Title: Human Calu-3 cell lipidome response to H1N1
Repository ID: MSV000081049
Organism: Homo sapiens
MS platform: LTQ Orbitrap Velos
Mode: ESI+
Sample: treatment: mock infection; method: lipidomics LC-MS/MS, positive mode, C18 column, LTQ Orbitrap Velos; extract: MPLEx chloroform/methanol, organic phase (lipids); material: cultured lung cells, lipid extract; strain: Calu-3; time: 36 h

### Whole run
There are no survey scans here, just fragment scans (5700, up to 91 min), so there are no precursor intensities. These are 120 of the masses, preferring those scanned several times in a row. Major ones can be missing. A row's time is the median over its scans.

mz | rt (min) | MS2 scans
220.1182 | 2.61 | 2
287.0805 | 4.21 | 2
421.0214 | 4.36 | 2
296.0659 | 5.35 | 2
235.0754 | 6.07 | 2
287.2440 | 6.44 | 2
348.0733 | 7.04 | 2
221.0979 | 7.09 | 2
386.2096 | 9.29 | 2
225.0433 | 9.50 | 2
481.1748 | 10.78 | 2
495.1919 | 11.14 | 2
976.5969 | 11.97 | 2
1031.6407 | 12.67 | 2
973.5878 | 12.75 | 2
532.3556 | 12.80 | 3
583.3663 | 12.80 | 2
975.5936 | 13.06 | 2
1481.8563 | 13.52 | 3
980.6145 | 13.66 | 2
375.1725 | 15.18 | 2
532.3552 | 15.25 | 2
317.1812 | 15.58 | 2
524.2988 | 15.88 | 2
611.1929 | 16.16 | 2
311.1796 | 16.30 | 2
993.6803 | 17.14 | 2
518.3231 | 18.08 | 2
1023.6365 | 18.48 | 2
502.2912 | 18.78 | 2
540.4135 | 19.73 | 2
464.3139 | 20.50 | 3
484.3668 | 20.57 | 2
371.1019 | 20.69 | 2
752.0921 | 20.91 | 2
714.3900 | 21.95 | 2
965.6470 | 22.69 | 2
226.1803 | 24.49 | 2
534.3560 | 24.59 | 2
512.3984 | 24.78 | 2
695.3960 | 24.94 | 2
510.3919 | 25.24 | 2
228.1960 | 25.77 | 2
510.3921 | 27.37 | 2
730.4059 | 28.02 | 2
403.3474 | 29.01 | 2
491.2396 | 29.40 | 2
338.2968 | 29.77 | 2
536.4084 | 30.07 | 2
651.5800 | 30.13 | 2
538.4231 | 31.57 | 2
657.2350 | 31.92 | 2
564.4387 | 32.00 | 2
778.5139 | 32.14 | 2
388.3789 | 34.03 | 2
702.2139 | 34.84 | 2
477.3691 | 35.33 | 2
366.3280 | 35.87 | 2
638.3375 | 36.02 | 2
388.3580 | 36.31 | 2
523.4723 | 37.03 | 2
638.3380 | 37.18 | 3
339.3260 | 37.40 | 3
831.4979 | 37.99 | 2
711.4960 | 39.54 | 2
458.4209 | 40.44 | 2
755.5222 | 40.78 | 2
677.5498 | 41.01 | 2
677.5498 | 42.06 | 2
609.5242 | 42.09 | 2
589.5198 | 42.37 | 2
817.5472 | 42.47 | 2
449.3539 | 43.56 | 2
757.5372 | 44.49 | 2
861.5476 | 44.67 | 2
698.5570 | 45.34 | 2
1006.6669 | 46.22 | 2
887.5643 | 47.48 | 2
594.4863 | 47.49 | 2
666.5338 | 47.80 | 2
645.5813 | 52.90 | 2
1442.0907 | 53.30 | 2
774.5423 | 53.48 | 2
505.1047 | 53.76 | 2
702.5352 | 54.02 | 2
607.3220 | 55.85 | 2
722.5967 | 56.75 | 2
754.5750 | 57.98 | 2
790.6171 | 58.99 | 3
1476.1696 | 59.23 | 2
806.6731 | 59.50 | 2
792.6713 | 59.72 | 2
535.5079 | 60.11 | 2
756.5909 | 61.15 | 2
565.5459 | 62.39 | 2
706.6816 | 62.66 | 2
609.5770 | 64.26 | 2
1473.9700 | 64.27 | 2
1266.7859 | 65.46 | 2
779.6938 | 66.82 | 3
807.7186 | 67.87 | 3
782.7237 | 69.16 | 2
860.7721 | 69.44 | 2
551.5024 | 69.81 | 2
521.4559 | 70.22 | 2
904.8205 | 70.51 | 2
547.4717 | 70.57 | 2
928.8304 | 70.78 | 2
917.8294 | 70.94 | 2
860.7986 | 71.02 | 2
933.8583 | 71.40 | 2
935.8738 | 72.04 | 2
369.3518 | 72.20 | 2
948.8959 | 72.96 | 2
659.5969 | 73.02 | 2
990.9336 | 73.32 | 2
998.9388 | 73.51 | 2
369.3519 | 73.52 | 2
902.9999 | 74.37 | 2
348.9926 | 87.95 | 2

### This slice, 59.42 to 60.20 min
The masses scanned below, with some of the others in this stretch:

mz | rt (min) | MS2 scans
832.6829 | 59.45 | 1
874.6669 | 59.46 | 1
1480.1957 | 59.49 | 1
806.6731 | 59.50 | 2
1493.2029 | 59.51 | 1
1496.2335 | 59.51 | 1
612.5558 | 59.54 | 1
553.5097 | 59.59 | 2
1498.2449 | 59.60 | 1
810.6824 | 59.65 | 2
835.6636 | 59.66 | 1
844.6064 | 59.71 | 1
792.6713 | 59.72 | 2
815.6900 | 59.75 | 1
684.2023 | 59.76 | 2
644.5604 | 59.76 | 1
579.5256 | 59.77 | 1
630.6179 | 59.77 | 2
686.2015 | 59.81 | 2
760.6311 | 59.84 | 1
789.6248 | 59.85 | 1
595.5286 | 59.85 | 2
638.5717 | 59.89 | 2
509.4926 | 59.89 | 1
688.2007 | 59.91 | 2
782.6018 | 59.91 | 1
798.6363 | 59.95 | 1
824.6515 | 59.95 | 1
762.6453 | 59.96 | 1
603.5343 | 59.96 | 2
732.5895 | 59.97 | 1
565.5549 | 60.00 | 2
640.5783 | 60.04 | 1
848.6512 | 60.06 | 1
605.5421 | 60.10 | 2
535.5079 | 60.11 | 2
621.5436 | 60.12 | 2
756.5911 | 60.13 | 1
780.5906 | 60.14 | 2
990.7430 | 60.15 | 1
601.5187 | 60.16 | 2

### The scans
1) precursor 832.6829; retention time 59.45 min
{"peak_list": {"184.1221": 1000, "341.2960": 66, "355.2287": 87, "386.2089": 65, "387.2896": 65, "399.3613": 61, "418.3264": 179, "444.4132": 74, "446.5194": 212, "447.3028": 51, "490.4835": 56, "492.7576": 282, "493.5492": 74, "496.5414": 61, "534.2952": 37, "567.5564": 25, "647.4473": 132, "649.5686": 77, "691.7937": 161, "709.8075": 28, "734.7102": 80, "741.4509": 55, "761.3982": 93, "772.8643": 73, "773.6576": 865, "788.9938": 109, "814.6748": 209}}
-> Tentative composition C47H95NO8P+. This scan alone may not settle the call. Some main peaks are unassigned, so the spectrum may be mixed.

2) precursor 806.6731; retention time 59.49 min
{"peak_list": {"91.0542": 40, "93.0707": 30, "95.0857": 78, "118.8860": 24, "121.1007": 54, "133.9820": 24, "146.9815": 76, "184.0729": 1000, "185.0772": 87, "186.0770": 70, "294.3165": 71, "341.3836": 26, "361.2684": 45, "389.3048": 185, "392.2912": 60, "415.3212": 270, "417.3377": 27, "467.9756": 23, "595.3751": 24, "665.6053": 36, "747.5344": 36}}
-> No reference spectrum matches. Formula: undetermined. Fragments with one fitting formula: 121.1007 C9H13+, 95.0857 C7H11+.

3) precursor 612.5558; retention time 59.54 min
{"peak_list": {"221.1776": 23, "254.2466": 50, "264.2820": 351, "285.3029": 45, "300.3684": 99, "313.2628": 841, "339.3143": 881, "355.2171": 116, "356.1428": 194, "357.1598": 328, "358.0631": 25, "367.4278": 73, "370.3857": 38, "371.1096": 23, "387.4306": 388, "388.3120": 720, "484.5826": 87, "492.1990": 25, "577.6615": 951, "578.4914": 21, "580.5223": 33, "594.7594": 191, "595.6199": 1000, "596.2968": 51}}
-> Tentative composition C37H74NO5+. Some main peaks are unassigned, so the spectrum may be mixed.

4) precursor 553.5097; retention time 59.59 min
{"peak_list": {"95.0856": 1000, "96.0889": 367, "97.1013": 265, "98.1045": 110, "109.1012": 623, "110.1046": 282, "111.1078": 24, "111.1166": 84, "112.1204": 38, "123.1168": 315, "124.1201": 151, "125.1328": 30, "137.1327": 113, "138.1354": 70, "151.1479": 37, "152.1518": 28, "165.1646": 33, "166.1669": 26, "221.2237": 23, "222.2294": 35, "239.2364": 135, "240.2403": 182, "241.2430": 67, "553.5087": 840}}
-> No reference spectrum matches. Formula: undetermined. Fragments with one fitting formula: 137.1327 C10H17+, 123.1168 C9H15+, 111.1166 C8H15+, 109.1012 C8H13+, 97.1013 C7H13+, 95.0856 C7H11+.

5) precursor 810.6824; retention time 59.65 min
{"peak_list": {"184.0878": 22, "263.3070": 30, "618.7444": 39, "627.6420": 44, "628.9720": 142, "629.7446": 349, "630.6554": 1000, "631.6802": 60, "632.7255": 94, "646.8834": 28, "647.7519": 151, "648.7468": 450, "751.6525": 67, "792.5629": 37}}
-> Tentative composition C48H92NO8+. Some main peaks are unassigned, so the spectrum may be mixed.

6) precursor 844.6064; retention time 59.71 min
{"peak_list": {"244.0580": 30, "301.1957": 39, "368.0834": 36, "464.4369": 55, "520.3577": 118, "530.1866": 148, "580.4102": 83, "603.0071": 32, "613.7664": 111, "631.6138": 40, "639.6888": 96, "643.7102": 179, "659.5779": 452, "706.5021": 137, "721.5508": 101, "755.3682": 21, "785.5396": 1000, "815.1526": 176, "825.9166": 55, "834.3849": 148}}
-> Tentative composition C44H88NNaO10P+. Another ion of the same compound would help confirm this. Some main peaks are unassigned, so the spectrum may be mixed.

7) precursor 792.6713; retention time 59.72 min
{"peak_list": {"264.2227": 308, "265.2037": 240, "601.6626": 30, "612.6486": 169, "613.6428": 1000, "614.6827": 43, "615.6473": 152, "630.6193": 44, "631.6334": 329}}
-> Composition C48H90NO7+; not identified further. This scan alone may not settle the call.

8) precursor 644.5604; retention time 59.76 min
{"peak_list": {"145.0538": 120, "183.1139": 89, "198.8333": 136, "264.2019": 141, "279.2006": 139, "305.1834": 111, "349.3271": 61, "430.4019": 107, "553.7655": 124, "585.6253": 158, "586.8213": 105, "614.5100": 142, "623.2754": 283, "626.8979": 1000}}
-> Tentative composition C41H74NO4+. Another ion of the same compound would help confirm this. Some main peaks are unassigned, so the spectrum may be mixed.

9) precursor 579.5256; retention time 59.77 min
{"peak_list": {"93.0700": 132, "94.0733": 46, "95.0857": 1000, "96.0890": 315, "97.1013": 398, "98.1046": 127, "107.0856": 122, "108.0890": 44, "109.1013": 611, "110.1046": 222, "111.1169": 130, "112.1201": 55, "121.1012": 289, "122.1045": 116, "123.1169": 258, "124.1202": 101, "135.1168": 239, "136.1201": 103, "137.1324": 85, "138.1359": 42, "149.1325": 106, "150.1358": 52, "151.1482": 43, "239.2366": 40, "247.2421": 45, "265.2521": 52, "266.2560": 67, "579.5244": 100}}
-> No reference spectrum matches. Formula candidates: C39H67N2O+ 0.12. Fragments with one fitting formula: 149.1325 C11H17+, 137.1324 C10H17+, 135.1168 C10H15+, 123.1169 C9H15+, 121.1012 C9H13+, 111.1169 C8H15+, 109.1013 C8H13+, 107.0856 C8H11+, 97.1013 C7H13+, 95.0857 C7H11+, 93.0700 C7H9+.

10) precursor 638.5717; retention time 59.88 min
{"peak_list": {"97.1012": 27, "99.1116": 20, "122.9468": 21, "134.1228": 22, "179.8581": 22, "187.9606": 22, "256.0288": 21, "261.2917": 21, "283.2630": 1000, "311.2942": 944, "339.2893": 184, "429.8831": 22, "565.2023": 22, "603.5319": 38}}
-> Tentative composition C39H76NO5+.
Assigned peaks: 283.2630 C18H35O2+; 311.2942 C20H39O2+; 339.2893 C21H39O3+

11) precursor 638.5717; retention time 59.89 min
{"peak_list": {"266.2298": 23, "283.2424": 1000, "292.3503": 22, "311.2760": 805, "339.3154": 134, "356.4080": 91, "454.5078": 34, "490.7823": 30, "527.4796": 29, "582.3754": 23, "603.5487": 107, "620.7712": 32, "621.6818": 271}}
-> Tentative composition C39H76NO5+. This scan alone may not settle the call.

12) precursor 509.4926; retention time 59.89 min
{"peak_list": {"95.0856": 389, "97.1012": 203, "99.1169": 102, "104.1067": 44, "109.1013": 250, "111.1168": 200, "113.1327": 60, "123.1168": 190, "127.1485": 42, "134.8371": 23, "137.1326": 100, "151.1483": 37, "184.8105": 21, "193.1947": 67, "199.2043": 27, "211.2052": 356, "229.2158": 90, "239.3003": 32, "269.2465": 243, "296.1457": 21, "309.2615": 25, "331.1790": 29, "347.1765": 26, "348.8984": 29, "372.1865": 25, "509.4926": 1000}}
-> Tentative composition C33H65O3+.
Assigned peaks: 95.0856 C7H11+; 97.1012 C7H13+; 99.1169 C7H15+; 109.1013 C8H13+; 111.1168 C8H15+; 113.1327 C8H17+; 123.1168 C9H15+; 127.1485 C9H19+; 137.1326 C10H17+; 151.1483 C11H19+; 193.1947 C14H25+; 211.2052 C14H27O+; 229.2158 C14H29O2+; 269.2465 C17H33O2+; 509.4926 C33H65O3+ precursor

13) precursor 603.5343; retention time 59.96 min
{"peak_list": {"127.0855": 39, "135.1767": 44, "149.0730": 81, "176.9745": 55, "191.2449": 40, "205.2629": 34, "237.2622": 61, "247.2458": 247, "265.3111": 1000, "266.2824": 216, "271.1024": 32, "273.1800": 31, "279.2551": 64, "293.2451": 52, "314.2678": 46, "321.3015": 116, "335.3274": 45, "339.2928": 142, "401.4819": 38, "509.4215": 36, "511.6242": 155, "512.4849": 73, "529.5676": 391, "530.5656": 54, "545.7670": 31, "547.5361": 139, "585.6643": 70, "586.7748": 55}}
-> Tentative composition C39H71O4+.

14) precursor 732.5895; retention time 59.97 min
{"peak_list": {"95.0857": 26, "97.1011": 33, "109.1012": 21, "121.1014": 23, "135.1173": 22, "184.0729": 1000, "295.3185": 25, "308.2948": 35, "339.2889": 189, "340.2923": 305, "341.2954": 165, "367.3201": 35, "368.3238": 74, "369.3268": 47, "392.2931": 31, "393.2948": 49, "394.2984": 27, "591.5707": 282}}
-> Tentative composition C41H83NO7P+. Class: Glycerophospholipids.
Assigned peaks: 184.0729 C5H15NO4P+; 339.2889 C21H39O3+; 591.5707 C39H75O3+

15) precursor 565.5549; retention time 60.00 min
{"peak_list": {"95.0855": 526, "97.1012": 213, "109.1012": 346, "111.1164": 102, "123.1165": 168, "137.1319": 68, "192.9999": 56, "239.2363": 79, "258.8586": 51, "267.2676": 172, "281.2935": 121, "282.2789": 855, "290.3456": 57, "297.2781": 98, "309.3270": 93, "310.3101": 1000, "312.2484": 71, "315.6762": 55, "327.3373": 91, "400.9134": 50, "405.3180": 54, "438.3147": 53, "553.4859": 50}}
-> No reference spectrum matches. Formula: undetermined. Fragments with one fitting formula: 137.1319 C10H17+, 123.1165 C9H15+, 111.1164 C8H15+, 109.1012 C8H13+, 97.1012 C7H13+, 95.0855 C7H11+.

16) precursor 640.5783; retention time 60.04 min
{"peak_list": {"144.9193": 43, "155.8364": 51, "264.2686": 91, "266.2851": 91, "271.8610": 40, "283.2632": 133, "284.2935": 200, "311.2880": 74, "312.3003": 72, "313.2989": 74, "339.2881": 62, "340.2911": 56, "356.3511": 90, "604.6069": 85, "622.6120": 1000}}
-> Tentative composition C39H76NO5+. The selected precursor is its M+2 isotope peak.

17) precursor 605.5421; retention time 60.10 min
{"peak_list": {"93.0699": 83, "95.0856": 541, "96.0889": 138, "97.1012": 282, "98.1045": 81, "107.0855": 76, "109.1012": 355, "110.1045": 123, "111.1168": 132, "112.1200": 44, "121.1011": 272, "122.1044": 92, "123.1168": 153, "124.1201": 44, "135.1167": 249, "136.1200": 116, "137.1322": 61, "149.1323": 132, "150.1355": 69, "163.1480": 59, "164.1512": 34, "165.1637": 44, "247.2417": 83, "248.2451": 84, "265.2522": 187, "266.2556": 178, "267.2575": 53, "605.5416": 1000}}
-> Tentative composition C39H71O4+.

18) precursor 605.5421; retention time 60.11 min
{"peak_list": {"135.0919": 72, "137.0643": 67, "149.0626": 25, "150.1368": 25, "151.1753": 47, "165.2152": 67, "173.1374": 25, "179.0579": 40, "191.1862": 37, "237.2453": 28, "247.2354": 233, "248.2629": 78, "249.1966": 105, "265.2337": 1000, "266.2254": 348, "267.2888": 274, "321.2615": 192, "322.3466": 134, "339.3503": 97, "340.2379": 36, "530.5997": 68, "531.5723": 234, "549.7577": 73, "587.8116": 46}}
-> Tentative composition C39H71O4+. The selected precursor is its M+2 isotope peak.

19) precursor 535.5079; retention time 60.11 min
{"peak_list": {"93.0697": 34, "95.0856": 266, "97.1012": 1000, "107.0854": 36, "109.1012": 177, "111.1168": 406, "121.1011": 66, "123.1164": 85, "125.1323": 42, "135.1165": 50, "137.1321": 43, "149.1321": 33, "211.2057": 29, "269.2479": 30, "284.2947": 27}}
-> Tentative composition C35H67O3+.
Assigned peaks: 95.0856 C7H11+; 97.1012 C7H13+; 109.1012 C8H13+; 111.1168 C8H15+; 121.1011 C9H13+; 123.1164 C9H15+; 125.1323 C9H17+; 135.1165 C10H15+; 137.1321 C10H17+

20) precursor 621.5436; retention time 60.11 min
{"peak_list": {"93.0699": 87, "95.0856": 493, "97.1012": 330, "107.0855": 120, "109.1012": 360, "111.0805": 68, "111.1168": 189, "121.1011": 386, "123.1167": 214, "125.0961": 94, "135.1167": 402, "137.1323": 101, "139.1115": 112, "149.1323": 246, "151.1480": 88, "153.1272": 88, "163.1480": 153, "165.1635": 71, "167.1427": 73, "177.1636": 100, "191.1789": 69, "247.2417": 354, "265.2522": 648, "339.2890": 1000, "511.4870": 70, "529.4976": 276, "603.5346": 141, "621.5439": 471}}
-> Tentative composition C39H73O5+.
Assigned peaks: 93.0699 C7H9+; 95.0856 C7H11+; 97.1012 C7H13+; 107.0855 C8H11+; 109.1012 C8H13+; 111.0805 C7H11O+; 111.1168 C8H15+; 121.1011 C9H13+; 123.1167 C9H15+; 125.0961 C8H13O+; 135.1167 C10H15+; 137.1323 C10H17+; 139.1115 C9H15O+; 149.1323 C11H17+; 151.1480 C11H19+; 153.1272 C10H17O+; 163.1480 C12H19+; 165.1635 C12H21+; 167.1427 C11H19O+; 177.1636 C13H21+; 191.1789 C14H23+; 247.2417 C18H31+; 265.2522 C18H33O+; 339.2890 C21H39O3+; 511.4870 C36H63O+; 529.4976 C36H65O2+ (C3H8O3 lost); 603.5346 C39H71O4+ (H2O lost); 621.5439 C39H73O5+ precursor

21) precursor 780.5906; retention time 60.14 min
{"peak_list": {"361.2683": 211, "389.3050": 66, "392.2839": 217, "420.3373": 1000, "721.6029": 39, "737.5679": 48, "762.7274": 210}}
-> Tentative composition C45H83NO7P+.
Assigned peaks: 389.3050 C25H41O3+

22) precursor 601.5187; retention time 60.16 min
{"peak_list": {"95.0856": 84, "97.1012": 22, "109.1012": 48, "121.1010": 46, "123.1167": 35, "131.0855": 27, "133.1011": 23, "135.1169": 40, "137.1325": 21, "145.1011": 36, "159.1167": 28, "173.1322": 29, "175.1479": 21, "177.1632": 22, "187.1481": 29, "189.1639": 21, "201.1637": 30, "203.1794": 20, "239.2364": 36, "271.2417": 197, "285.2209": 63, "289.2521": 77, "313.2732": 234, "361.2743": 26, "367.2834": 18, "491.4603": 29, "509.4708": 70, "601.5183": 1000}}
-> Tentative composition C39H69O4+.
Assigned peaks: 95.0856 C7H11+; 97.1012 C7H13+; 109.1012 C8H13+; 121.1010 C9H13+; 123.1167 C9H15+; 131.0855 C10H11+; 133.1011 C10H13+; 135.1169 C10H15+; 137.1325 C10H17+; 145.1011 C11H13+; 159.1167 C12H15+; 173.1322 C13H17+; 175.1479 C13H19+; 177.1632 C13H21+; 187.1481 C14H19+; 189.1639 C14H21+; 201.1637 C15H21+; 203.1794 C15H23+; 239.2364 C16H31O+; 271.2417 C20H31+; 285.2209 C20H29O+; 289.2521 C20H33O+; 313.2732 C19H37O3+; 361.2743 C23H37O3+; 367.2834 C22H39O4+; 491.4603 C36H59+; 509.4708 C36H61O+ (C3H8O3 lost); 601.5183 C39H69O4+ precursor

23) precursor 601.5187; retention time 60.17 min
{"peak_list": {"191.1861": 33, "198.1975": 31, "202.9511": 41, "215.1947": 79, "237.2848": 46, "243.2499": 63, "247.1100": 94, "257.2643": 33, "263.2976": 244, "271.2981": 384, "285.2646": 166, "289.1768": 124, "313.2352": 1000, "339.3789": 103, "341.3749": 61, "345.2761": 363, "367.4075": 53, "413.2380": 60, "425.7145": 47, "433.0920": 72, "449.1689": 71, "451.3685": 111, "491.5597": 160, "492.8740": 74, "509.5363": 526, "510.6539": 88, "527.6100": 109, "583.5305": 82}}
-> Tentative composition C39H69O4+. This scan alone may not settle the call.

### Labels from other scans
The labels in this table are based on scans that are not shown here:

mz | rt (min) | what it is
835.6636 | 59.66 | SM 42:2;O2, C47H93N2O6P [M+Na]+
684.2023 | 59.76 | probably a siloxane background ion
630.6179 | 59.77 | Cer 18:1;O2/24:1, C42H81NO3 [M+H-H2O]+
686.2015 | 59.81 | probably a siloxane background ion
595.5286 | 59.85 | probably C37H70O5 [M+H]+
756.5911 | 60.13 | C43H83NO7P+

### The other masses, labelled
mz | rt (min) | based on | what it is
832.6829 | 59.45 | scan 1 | tentatively C47H95NO8P+ (the spectrum may be mixed)
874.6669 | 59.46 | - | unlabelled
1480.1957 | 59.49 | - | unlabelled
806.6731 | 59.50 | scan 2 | unlabelled
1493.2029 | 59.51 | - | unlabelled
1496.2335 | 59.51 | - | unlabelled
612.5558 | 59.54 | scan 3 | tentatively C37H74NO5+ (the spectrum may be mixed)
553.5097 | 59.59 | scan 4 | unlabelled
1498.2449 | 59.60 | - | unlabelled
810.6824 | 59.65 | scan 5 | tentatively C48H92NO8+ (the spectrum may be mixed)
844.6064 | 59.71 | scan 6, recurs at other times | tentatively C44H88NNaO10P+ (the spectrum may be mixed) (perhaps background, or a peak's tail)
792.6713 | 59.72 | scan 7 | probably C48H90NO7+
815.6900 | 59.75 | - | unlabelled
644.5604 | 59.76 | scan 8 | tentatively C41H74NO4+ (the spectrum may be mixed)
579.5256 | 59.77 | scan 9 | unlabelled
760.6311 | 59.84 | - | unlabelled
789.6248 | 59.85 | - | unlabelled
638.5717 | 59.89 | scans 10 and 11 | tentatively C39H76NO5+
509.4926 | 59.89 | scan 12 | tentatively C33H65O3+
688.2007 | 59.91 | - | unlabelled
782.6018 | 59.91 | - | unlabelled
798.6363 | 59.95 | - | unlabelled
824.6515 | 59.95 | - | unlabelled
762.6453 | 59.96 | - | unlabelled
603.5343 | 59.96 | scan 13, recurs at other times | tentatively C39H71O4+ (perhaps background, or a peak's tail)
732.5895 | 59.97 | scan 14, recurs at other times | tentatively C41H83NO7P+ (perhaps background, or a peak's tail)
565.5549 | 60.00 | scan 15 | unlabelled
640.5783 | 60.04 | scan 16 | perhaps an isotope peak of C39H76NO5+
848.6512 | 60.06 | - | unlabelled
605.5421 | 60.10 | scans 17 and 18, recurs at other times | perhaps an isotope peak of C39H71O4+ (perhaps background, or a peak's tail)
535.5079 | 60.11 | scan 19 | tentatively C35H67O3+
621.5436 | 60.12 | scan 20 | tentatively C39H73O5+
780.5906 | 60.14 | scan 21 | tentatively C45H83NO7P+
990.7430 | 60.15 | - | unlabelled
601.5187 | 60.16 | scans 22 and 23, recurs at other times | tentatively C39H69O4+ (perhaps background, or a peak's tail)